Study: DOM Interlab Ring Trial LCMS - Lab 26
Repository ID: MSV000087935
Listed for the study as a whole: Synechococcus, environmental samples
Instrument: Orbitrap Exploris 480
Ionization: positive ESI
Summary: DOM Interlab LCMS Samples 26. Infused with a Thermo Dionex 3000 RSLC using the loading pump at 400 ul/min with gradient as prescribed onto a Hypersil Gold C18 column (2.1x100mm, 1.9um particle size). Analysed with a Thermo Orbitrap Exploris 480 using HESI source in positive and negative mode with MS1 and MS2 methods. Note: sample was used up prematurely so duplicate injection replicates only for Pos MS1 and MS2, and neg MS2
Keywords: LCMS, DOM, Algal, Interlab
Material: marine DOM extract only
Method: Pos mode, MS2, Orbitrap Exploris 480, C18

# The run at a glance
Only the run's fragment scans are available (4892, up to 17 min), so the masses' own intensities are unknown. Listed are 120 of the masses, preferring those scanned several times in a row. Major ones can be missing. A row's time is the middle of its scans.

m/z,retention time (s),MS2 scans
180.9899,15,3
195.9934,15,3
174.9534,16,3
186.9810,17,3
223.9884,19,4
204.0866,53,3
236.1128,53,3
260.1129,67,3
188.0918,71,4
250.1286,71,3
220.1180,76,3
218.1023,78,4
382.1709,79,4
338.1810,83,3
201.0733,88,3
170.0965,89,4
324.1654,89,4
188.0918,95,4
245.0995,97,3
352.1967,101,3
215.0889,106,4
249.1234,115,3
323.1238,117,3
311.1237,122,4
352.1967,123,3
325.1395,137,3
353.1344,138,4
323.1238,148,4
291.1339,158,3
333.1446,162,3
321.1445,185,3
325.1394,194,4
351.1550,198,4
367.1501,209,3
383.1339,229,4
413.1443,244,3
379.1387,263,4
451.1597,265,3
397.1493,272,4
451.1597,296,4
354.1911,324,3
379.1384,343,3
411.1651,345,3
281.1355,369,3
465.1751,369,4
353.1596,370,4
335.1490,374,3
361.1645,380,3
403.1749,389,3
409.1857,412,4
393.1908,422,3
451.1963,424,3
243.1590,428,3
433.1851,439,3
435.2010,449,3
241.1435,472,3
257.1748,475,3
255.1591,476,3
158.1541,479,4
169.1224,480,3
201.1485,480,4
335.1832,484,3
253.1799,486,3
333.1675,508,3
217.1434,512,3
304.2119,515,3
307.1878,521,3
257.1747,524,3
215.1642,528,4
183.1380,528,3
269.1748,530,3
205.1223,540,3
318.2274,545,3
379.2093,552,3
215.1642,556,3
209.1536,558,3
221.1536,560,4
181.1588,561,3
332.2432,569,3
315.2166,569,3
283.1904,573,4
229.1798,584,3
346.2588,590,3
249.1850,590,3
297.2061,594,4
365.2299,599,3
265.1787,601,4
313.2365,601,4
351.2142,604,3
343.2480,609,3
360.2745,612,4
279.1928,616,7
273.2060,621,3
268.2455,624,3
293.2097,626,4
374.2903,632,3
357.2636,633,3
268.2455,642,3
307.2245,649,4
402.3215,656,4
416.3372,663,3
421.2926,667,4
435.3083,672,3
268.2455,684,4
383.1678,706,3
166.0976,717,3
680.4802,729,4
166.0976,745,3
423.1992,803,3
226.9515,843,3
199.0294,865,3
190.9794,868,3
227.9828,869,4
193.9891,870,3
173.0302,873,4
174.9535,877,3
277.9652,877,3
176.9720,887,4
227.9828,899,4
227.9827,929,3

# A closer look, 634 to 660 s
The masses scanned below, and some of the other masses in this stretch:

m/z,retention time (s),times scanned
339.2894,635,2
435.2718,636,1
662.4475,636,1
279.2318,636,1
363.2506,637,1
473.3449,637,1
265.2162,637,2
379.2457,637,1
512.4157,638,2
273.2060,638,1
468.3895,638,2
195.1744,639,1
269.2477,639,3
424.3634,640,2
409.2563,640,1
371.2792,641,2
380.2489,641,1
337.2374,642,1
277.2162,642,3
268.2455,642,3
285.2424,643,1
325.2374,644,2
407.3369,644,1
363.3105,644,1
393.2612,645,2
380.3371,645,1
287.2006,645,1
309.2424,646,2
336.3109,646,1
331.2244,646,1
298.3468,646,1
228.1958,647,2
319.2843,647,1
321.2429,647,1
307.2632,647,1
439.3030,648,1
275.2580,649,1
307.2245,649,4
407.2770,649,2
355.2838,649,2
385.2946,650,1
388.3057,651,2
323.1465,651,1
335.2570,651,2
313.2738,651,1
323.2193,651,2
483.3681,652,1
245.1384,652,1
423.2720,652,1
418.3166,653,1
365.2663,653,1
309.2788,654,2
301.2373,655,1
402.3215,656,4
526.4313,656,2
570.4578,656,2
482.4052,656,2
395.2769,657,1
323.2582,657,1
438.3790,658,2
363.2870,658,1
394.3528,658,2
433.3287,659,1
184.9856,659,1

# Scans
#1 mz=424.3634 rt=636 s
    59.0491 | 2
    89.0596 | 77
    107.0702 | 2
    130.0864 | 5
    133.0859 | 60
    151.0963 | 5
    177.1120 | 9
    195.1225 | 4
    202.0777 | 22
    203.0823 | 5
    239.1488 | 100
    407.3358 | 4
[M+NH4]+ of C22H46O6; probably Laureth-5, CCCCCCCCCCCCOCCOCCOCCOCCOCCO or a near isomer. Class: Organooxygen compounds.
Peak formulas, by exact mass:
151.0963 C6H15O4+
195.1225 C8H19O5+
239.1488 C10H23O6+
Structure candidates for C22H46O6 [M+NH4]+, most likely first:
0.48 Laureth-5, CCCCCCCCCCCCOCCOCCOCCOCCOCCO
0.17 CCCCCCCCCCC(C)OCCOCCOCCOCCOCCO
0.09 CCCCCCCCCC(CC)OCCOCCOCCOCCOCCO
0.04 CCCCCCCC(CCCC)OCCOCCOCCOCCOCCO
0.22 something else

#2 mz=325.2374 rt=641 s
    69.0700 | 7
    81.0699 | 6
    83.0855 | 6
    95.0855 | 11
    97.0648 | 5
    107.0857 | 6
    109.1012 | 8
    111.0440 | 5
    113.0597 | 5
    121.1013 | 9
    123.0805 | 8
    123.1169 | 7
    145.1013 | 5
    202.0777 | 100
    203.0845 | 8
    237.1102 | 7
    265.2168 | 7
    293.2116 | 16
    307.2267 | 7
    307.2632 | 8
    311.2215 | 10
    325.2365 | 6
Ion C19H33O4+, likely [M+H]+ of C19H32O4; structure open.

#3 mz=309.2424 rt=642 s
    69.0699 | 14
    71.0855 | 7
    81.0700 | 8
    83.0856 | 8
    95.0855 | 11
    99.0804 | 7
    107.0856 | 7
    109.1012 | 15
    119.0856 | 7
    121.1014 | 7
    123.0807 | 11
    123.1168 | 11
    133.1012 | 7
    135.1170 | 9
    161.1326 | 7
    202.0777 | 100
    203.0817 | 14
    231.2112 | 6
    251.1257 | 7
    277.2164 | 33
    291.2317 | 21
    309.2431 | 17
Ion formula C19H33O3+; adduct and structure open.
Peak formulas, by exact mass:
69.0699 C5H9+
71.0855 C5H11+
81.0700 C6H9+
83.0856 C6H11+
95.0855 C7H11+
99.0804 C6H11O+
107.0856 C8H11+
109.1012 C8H13+
119.0856 C9H11+
121.1014 C9H13+
123.0807 C8H11O+
123.1168 C9H15+
133.1012 C10H13+
135.1170 C10H15+
161.1326 C12H17+
231.2112 C17H27+ (C2H6O3 lost)
277.2164 C18H29O2+ (CH4O lost)
291.2317 C19H31O2+ (H2O lost)
309.2431 C19H33O3+ (precursor)

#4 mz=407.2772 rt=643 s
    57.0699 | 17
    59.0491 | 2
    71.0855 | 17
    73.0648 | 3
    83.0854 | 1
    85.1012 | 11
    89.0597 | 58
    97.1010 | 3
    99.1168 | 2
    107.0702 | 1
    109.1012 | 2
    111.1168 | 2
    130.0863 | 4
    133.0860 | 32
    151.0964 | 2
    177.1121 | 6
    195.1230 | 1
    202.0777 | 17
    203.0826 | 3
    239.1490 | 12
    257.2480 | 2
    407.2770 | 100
Ion C22H40NaO5+, likely [M+Na]+ of C22H40O5; structure open. Another ion of the same compound would help confirm this.
Peak formulas, by exact mass:
57.0699 C4H9+
71.0855 C5H11+
73.0648 C4H9O+
85.1012 C6H13+
97.1010 C7H13+
151.0964 C6H15O4+
407.2770 C22H40NaO5+ (precursor)

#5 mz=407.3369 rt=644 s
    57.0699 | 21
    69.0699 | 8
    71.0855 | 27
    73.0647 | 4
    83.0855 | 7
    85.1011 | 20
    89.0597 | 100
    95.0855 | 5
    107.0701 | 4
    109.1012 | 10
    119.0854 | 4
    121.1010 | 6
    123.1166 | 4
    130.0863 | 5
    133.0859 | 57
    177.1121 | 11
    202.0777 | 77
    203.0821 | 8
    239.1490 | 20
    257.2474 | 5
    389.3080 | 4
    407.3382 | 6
Comes out with scan 1, and together they fit one molecule, C22H46O6, as [M+NH4]+ there and [M+H]+ here. [M+H]+ of C22H46O6; a weak lead is Laureth-5, CCCCCCCCCCCCOCCOCCOCCOCCOCCO or something close to it. Class: Organooxygen compounds.
Peak formulas, by exact mass:
57.0699 C4H9+
69.0699 C5H9+
71.0855 C5H11+
73.0647 C4H9O+
83.0855 C6H11+
85.1011 C6H13+
95.0855 C7H11+
107.0701 C4H11O3+
109.1012 C8H13+
121.1010 C9H13+
239.1490 C10H23O6+
257.2474 C16H33O2+
407.3382 C22H47O6+ (precursor)
Structure candidates for C22H46O6 [M+H]+, most likely first:
0.36 Laureth-5, CCCCCCCCCCCCOCCOCCOCCOCCOCCO
0.06 CCCCCCCCC(C)CCOCCOCCOCCOCCOCCO
0.58 something else

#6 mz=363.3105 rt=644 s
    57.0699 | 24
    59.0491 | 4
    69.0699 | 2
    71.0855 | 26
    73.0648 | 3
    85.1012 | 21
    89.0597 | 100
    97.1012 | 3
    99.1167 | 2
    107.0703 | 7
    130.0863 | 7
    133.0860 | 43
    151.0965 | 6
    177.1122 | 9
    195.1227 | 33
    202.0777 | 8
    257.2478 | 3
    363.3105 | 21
Neutral formula C20H42O5 ([M+H]+); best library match 3,6,9,12-Tetraoxatetracosan-1-ol, SMILES CCCCCCCCCCCCOCCOCCOCCOCCO. Branching and double-bond position are not determined by this spectrum.
Peak formulas, by exact mass:
57.0699 C4H9+
69.0699 C5H9+
71.0855 C5H11+
73.0648 C4H9O+
85.1012 C6H13+
97.1012 C7H13+
99.1167 C7H15+
107.0703 C4H11O3+
151.0965 C6H15O4+
195.1227 C8H19O5+
257.2478 C16H33O2+
363.3105 C20H43O5+ (precursor)

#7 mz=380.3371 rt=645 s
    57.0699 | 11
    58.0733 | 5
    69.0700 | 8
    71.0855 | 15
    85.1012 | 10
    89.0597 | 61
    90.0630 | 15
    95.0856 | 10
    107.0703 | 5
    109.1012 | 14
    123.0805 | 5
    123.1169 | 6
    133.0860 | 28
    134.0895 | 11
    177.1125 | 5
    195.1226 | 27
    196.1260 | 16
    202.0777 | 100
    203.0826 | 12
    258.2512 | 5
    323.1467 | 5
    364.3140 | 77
Elutes with scan 6, and together they fit one molecule, C20H42O5, as [M+H]+ there and [M+NH4]+ here. The ion is then C20H46NO5+.

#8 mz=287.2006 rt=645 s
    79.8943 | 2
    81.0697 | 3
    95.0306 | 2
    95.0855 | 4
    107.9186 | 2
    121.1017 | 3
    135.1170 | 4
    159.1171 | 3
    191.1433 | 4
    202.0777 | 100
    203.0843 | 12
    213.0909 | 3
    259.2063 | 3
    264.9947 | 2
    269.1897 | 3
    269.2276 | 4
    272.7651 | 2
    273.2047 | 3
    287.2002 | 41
Ion formula C19H27O2+; adduct and structure open. Possibly formed in the source. Much of the strong signal is not assigned to this ion.

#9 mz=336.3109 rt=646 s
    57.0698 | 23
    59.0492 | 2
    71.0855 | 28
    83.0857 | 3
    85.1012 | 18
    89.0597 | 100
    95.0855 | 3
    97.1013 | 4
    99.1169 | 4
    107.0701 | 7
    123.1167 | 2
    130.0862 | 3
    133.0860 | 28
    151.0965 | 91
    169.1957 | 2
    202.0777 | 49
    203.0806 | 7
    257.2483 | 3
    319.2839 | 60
[M+NH4]+ of C18H38O4; a weak lead is Triethylene Glycol Monododecyl Ether, CCCCCCCCCCCCOCCOCCOCCO or something close to it.
Peak formulas, by exact mass:
57.0698 C4H9+
71.0855 C5H11+
85.1012 C6H13+
97.1013 C7H13+
107.0701 C4H11O3+
151.0965 C6H15O4+
319.2839 C18H39O4+ (NH3 lost)

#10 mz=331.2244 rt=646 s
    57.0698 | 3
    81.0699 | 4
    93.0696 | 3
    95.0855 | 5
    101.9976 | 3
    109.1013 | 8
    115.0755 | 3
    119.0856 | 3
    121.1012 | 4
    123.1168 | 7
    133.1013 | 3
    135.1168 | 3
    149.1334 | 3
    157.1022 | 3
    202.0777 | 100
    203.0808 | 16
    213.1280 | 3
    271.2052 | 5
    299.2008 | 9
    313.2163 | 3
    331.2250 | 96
Ion formula C19H32NaO3+; adduct and structure open. Another ion of the same compound would help confirm this.

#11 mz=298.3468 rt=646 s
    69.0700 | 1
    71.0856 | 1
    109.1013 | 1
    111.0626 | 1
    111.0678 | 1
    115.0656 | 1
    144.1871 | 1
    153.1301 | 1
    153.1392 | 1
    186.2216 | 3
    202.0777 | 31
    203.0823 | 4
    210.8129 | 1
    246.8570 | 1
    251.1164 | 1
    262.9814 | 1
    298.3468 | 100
Best ion formula, uncertain: C20H44N+.

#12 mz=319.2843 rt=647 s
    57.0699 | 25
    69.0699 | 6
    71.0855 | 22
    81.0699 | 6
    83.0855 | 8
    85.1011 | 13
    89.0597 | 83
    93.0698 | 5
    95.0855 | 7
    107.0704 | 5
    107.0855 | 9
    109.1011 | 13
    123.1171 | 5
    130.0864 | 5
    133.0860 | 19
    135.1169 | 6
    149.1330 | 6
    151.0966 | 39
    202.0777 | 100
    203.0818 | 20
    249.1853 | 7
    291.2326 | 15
Elutes with scan 9, and together they fit one molecule, C18H38O4, as [M+NH4]+ there and [M+H]+ here. The ion is then C18H39O4+.
Peak formulas, by exact mass:
57.0699 C4H9+
69.0699 C5H9+
71.0855 C5H11+
81.0699 C6H9+
83.0855 C6H11+
85.1011 C6H13+
93.0698 C7H9+
95.0855 C7H11+
107.0704 C4H11O3+
107.0855 C8H11+
109.1011 C8H13+
123.1171 C9H15+
135.1169 C10H15+
149.1330 C11H17+
151.0966 C6H15O4+

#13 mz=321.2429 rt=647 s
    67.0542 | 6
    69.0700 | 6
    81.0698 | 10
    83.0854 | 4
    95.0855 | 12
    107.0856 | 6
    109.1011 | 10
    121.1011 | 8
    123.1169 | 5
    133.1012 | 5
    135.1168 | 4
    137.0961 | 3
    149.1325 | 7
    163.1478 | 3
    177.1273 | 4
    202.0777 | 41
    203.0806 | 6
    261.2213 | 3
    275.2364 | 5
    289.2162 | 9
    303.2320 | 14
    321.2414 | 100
Ion formula C20H33O3+; adduct and structure open.
Peak formulas, by exact mass:
67.0542 C5H7+
69.0700 C5H9+
81.0698 C6H9+
83.0854 C6H11+
95.0855 C7H11+
107.0856 C8H11+
109.1011 C8H13+
121.1011 C9H13+
123.1169 C9H15+
133.1012 C10H13+
135.1168 C10H15+
137.0961 C9H13O+
149.1325 C11H17+
163.1478 C12H19+
177.1273 C12H17O+
261.2213 C18H29O+ (C2H4O2 lost)
275.2364 C19H31O+ (CH2O2 lost)
289.2162 C19H29O2+ (CH4O lost)
303.2320 C20H31O2+ (H2O lost)
321.2414 C20H33O3+ (precursor)

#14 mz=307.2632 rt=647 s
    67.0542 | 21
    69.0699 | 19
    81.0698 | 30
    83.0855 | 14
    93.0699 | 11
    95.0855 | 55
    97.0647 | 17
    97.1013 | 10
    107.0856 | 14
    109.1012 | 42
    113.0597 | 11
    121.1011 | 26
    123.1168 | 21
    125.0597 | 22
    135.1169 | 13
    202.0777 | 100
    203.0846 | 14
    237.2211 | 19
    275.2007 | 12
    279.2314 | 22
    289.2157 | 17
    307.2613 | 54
Ion formula C20H35O2+; adduct and structure open.
Peak formulas, by exact mass:
67.0542 C5H7+
69.0699 C5H9+
81.0698 C6H9+
83.0855 C6H11+
93.0699 C7H9+
95.0855 C7H11+
97.0647 C6H9O+
97.1013 C7H13+
107.0856 C8H11+
109.1012 C8H13+
113.0597 C6H9O2+
121.1011 C9H13+
123.1168 C9H15+
125.0597 C7H9O2+
135.1169 C10H15+
237.2211 C16H29O+ (C4H6O lost)
279.2314 C18H31O2+ (C2H4 lost)
307.2613 C20H35O2+ (precursor)

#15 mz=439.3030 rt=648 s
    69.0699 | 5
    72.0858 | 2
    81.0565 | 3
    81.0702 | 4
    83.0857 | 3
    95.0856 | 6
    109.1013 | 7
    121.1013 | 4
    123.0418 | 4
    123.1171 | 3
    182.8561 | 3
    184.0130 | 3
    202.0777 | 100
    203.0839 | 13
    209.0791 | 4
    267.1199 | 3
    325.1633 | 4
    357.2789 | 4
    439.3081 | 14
Fragments with one fitting formula: 109.1013 C8H13+, 95.0856 C7H11+, 69.0699 C5H9+. Formula candidates: C23H44NaO6+, score 0.14. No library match.

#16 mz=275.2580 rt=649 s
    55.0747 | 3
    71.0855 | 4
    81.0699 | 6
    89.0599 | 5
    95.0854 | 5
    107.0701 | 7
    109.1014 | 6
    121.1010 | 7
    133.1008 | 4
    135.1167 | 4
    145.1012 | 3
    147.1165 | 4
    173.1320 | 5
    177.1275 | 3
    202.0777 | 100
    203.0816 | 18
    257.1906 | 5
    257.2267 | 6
Best ion formula, uncertain: C16H35O3+. This spectrum alone may not be enough to confirm it.

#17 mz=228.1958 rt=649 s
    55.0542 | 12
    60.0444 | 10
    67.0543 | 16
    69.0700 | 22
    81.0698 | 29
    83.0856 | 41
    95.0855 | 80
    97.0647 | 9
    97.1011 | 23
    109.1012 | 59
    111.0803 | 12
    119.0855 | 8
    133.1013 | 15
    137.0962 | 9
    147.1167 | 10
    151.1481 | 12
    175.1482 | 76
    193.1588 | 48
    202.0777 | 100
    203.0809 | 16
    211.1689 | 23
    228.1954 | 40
Ion formula C13H26NO2+; adduct and structure open.
Peak formulas, by exact mass:
55.0542 C4H7+
60.0444 C2H6NO+
67.0543 C5H7+
69.0700 C5H9+
81.0698 C6H9+
83.0856 C6H11+
95.0855 C7H11+
97.0647 C6H9O+
97.1011 C7H13+
109.1012 C8H13+
111.0803 C7H11O+
119.0855 C9H11+
133.1013 C10H13+
147.1167 C11H15+
151.1481 C11H19+ (C2H7NO2 lost)
175.1482 C13H19+ (2 H2O + NH3 lost)
193.1588 C13H21O+ (H2O + NH3 lost)
211.1689 C13H23O2+ (NH3 lost)
228.1954 C13H26NO2+ (precursor)

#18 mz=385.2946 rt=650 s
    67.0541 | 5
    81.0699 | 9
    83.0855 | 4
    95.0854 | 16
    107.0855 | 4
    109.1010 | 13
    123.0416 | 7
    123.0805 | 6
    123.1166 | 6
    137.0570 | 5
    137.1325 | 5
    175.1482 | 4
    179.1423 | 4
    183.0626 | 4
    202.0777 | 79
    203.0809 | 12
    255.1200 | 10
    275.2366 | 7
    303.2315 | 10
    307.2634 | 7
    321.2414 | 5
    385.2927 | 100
Comes out with scan 4, and together they fit one molecule, C22H40O5, as [M+Na]+ there and [M+H]+ here. The ion is then C22H41O5+.

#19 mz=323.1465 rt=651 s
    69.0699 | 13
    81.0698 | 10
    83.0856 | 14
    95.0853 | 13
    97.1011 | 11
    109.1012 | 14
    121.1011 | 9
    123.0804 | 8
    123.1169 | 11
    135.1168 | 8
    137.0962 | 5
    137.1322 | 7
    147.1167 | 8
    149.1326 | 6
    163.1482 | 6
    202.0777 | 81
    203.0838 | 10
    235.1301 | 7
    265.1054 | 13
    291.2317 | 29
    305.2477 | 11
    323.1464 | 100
Best ion formula, uncertain: C15H24NaO6+. This spectrum alone may not be enough to confirm it.

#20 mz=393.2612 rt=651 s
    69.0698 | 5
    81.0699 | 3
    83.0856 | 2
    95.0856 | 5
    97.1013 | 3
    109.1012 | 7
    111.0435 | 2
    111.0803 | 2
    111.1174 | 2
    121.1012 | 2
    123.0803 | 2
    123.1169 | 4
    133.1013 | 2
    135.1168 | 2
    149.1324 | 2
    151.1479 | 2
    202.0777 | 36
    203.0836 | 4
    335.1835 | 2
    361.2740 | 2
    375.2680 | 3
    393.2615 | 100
Best ion formula, uncertain: C21H38NaO5+. Another ion of the same compound would help confirm this.

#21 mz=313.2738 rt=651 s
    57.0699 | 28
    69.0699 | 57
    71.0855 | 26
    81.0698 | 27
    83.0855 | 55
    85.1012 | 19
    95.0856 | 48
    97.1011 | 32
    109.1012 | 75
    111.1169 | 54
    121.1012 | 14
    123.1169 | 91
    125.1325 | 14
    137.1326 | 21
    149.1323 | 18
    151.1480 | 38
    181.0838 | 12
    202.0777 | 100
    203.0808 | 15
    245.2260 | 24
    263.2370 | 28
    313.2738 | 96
Ion formula C19H37O3+; adduct and structure open.
Peak formulas, by exact mass:
57.0699 C4H9+
69.0699 C5H9+
71.0855 C5H11+
81.0698 C6H9+
83.0855 C6H11+
85.1012 C6H13+
95.0856 C7H11+
97.1011 C7H13+
109.1012 C8H13+
111.1169 C8H15+
121.1012 C9H13+
123.1169 C9H15+
125.1325 C9H17+
137.1326 C10H17+
149.1323 C11H17+
151.1480 C11H19+
245.2260 C18H29+
263.2370 C18H31O+
313.2738 C19H37O3+ (precursor)

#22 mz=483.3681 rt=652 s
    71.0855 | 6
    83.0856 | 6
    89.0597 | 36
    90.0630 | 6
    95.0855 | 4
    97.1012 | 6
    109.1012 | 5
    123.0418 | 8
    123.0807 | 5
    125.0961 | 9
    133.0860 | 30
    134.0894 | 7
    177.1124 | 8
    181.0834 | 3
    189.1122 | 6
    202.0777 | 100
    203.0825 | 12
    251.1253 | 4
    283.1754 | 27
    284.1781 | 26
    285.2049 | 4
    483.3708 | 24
Best ion formula, uncertain: C28H51O6+. Another ion of the same compound would help confirm this.

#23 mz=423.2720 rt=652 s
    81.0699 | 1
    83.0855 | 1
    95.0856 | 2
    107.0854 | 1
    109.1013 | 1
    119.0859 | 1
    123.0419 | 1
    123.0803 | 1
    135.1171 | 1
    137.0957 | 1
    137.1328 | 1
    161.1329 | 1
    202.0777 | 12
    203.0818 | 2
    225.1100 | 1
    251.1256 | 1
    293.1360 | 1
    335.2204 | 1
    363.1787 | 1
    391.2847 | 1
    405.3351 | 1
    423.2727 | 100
Ion formula C22H40NaO6+; adduct and structure open. Another ion of the same compound would help confirm this.

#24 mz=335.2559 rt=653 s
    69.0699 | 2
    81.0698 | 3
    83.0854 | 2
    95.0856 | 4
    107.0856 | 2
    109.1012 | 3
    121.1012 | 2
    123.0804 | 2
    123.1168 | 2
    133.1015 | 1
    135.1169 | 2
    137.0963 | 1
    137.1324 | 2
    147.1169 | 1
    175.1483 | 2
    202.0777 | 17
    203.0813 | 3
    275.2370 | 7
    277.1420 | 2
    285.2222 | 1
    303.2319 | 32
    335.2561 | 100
Ion formula C19H36NaO3+; adduct and structure open. Another ion of the same compound would help confirm this.

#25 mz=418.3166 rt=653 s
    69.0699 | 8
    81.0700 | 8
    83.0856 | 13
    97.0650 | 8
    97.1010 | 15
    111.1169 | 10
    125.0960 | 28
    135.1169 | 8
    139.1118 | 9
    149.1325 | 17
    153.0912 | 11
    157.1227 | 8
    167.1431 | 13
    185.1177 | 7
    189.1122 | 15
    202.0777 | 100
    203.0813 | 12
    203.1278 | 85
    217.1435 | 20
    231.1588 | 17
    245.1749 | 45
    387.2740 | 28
Ion C22H44NO6+, likely [M+NH4]+ of C22H40O6; structure open.
Peak formulas, by exact mass:
69.0699 C5H9+
81.0700 C6H9+
83.0856 C6H11+
97.0650 C6H9O+
97.1010 C7H13+
111.1169 C8H15+
125.0960 C8H13O+
135.1169 C10H15+
139.1118 C9H15O+
149.1325 C11H17+
153.0912 C9H13O2+
157.1227 C9H17O2+
167.1431 C11H19O+
185.1177 C10H17O3+
189.1122 C9H17O4+
203.1278 C10H19O4+
217.1435 C11H21O4+
231.1588 C12H23O4+
245.1749 C13H25O4+
387.2740 C21H39O6+ (CH5N lost)

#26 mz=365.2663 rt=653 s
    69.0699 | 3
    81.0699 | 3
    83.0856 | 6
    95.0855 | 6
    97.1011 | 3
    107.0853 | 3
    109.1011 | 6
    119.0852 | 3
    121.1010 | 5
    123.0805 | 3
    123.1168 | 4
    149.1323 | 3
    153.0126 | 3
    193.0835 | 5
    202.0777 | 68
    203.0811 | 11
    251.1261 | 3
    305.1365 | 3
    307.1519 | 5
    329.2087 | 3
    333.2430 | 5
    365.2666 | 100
Ion formula C20H38NaO4+; adduct and structure open. Another ion of the same compound would help confirm this.

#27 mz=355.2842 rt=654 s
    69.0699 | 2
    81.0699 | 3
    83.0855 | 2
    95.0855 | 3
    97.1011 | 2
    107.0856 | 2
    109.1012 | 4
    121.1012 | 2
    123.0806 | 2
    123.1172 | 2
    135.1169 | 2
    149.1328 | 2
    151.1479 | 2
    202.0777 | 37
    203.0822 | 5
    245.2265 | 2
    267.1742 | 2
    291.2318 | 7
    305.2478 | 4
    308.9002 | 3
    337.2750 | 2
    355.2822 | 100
Best ion formula, uncertain: C21H39O4+. This spectrum alone may not be enough to confirm it.

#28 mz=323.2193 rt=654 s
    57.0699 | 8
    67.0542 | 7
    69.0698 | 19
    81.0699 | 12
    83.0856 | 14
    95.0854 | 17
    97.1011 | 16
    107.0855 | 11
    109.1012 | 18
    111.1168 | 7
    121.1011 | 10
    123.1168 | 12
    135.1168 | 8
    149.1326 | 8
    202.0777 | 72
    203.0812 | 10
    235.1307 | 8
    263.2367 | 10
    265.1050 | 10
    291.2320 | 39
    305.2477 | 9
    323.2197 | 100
Ion formula C17H32NaO4+; adduct and structure open. Another ion of the same compound would help confirm this.
Peak formulas, by exact mass:
57.0699 C4H9+
67.0542 C5H7+
69.0698 C5H9+
81.0699 C6H9+
83.0856 C6H11+
95.0854 C7H11+
97.1011 C7H13+
107.0855 C8H11+
109.1012 C8H13+
111.1168 C8H15+
121.1011 C9H13+
123.1168 C9H15+
135.1168 C10H15+
149.1326 C11H17+
235.1307 C12H20NaO3+ (C5H12O lost)
323.2197 C17H32NaO4+ (precursor)

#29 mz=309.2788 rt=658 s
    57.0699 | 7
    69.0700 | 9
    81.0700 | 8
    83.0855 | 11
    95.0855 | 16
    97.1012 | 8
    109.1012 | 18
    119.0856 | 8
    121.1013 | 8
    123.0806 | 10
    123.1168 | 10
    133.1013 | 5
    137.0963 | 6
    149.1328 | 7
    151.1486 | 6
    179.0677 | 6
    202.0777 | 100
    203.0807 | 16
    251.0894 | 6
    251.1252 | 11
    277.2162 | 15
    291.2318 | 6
Ion C20H37O2+, likely [M+H]+ of C20H36O2; structure open.

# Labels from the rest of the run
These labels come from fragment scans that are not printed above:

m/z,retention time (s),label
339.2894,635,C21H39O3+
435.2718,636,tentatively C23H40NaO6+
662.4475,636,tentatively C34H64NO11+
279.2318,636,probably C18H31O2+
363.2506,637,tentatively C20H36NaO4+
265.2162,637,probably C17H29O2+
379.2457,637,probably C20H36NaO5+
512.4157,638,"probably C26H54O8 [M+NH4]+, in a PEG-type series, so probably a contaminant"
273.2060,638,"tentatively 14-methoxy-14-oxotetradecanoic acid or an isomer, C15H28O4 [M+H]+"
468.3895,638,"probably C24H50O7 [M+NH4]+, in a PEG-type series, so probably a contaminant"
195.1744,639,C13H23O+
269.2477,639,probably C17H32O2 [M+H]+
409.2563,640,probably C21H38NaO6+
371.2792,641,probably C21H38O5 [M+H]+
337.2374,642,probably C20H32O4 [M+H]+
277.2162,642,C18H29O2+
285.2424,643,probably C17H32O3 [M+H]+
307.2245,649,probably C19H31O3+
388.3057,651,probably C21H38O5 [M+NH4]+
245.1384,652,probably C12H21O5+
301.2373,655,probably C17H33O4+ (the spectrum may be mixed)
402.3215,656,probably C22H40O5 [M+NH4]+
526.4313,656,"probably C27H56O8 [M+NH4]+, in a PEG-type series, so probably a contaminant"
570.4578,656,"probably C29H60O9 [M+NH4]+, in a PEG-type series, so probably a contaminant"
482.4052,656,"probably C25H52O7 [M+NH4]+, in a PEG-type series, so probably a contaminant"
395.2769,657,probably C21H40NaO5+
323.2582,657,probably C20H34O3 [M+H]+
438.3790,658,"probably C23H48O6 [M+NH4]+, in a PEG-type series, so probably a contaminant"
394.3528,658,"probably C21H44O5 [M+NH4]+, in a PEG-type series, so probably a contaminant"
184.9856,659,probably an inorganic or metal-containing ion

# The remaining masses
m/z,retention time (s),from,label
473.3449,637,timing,"probably [M+Na]+ of the molecule that gives 468.3895 (C24H50O7), in a PEG-type series, so probably a contaminant"
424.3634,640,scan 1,"likely Laureth-5 or an isomer, C22H46O6 [M+NH4]+, usually a lab contaminant"
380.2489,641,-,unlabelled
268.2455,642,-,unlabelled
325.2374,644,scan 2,probably C19H32O4 [M+H]+
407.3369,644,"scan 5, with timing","probably [M+H]+ of the molecule that gives 424.3634 (likely Laureth-5 or an isomer), usually a lab contaminant"
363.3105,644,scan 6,"putatively 3,6,9,12-Tetraoxatetracosan-1-ol or an isomer, C20H42O5 [M+H]+, usually a lab contaminant"
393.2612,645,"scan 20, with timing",probably [M+Na]+ of the molecule that gives 371.2792 (C21H38O5)
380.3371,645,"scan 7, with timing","probably [M+NH4]+ of the molecule that gives 363.3105 (putatively 3,6,9,12-Tetraoxatetracosan-1-ol or an isomer), usually a lab contaminant"
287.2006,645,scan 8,probably C19H27O2+ (the spectrum may be mixed)
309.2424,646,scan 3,C19H33O3+
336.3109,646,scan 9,"tentatively Triethylene Glycol Monododecyl Ether or an isomer, C18H38O4 [M+NH4]+, usually a lab contaminant"
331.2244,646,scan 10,probably C19H32NaO3+
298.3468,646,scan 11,tentatively C20H44N+
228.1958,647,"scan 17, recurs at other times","C13H26NO2+ (perhaps background, or a peak's tail)"
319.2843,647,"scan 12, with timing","probably [M+H]+ of the molecule that gives 336.3109 (tentatively Triethylene Glycol Monododecyl Ether or an isomer), usually a lab contaminant"
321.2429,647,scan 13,C20H33O3+
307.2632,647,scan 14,C20H35O2+
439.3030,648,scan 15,unlabelled
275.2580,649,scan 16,tentatively C16H35O3+
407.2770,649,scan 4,probably C22H40O5 [M+Na]+
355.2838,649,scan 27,tentatively C21H39O4+
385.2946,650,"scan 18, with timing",probably [M+H]+ of the molecule that gives 407.2770 (C22H40O5)
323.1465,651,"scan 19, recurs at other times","tentatively C15H24NaO6+ (perhaps background, or a peak's tail)"
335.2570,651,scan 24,probably C19H36NaO3+
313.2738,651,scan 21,C19H37O3+
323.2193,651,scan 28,probably C17H32NaO4+
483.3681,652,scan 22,tentatively C28H51O6+
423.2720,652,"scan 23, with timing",probably [M+Na]+ of the molecule that gives 418.3166 (C22H40O6)
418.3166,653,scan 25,probably C22H40O6 [M+NH4]+
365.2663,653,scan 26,probably C20H38NaO4+
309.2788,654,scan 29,probably C20H36O2 [M+H]+
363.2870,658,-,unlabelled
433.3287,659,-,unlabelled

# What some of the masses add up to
- At 638 s, 2 masses probably come from one molecule, C24H50O7, in a PEG-type series, so probably a contaminant: 468.3895 [M+NH4]+ and 473.3449 [M+Na]+.
- At 640 s, 2 masses probably come from one molecule, likely Laureth-5 or an isomer (C22H46O6), usually a lab contaminant: 424.3634 [M+NH4]+ and 407.3369 [M+H]+.
- At 641 s, 2 masses probably come from one molecule, C21H38O5: 371.2792 [M+H]+ and 393.2612 [M+Na]+.
- At 644 s, 2 masses probably come from one molecule, putatively 3,6,9,12-Tetraoxatetracosan-1-ol or an isomer (C20H42O5), usually a lab contaminant: 363.3105 [M+H]+ and 380.3371 [M+NH4]+.
- At 646 s, 2 masses probably come from one molecule, tentatively Triethylene Glycol Monododecyl Ether or an isomer (C18H38O4), usually a lab contaminant: 336.3109 [M+NH4]+ and 319.2843 [M+H]+.
- At 649 s, 2 masses probably come from one molecule, C22H40O5: 407.2770 [M+Na]+ and 385.2946 [M+H]+.
- At 653 s, 2 masses probably come from one molecule, C22H40O6: 418.3166 [M+NH4]+ and 423.2720 [M+Na]+.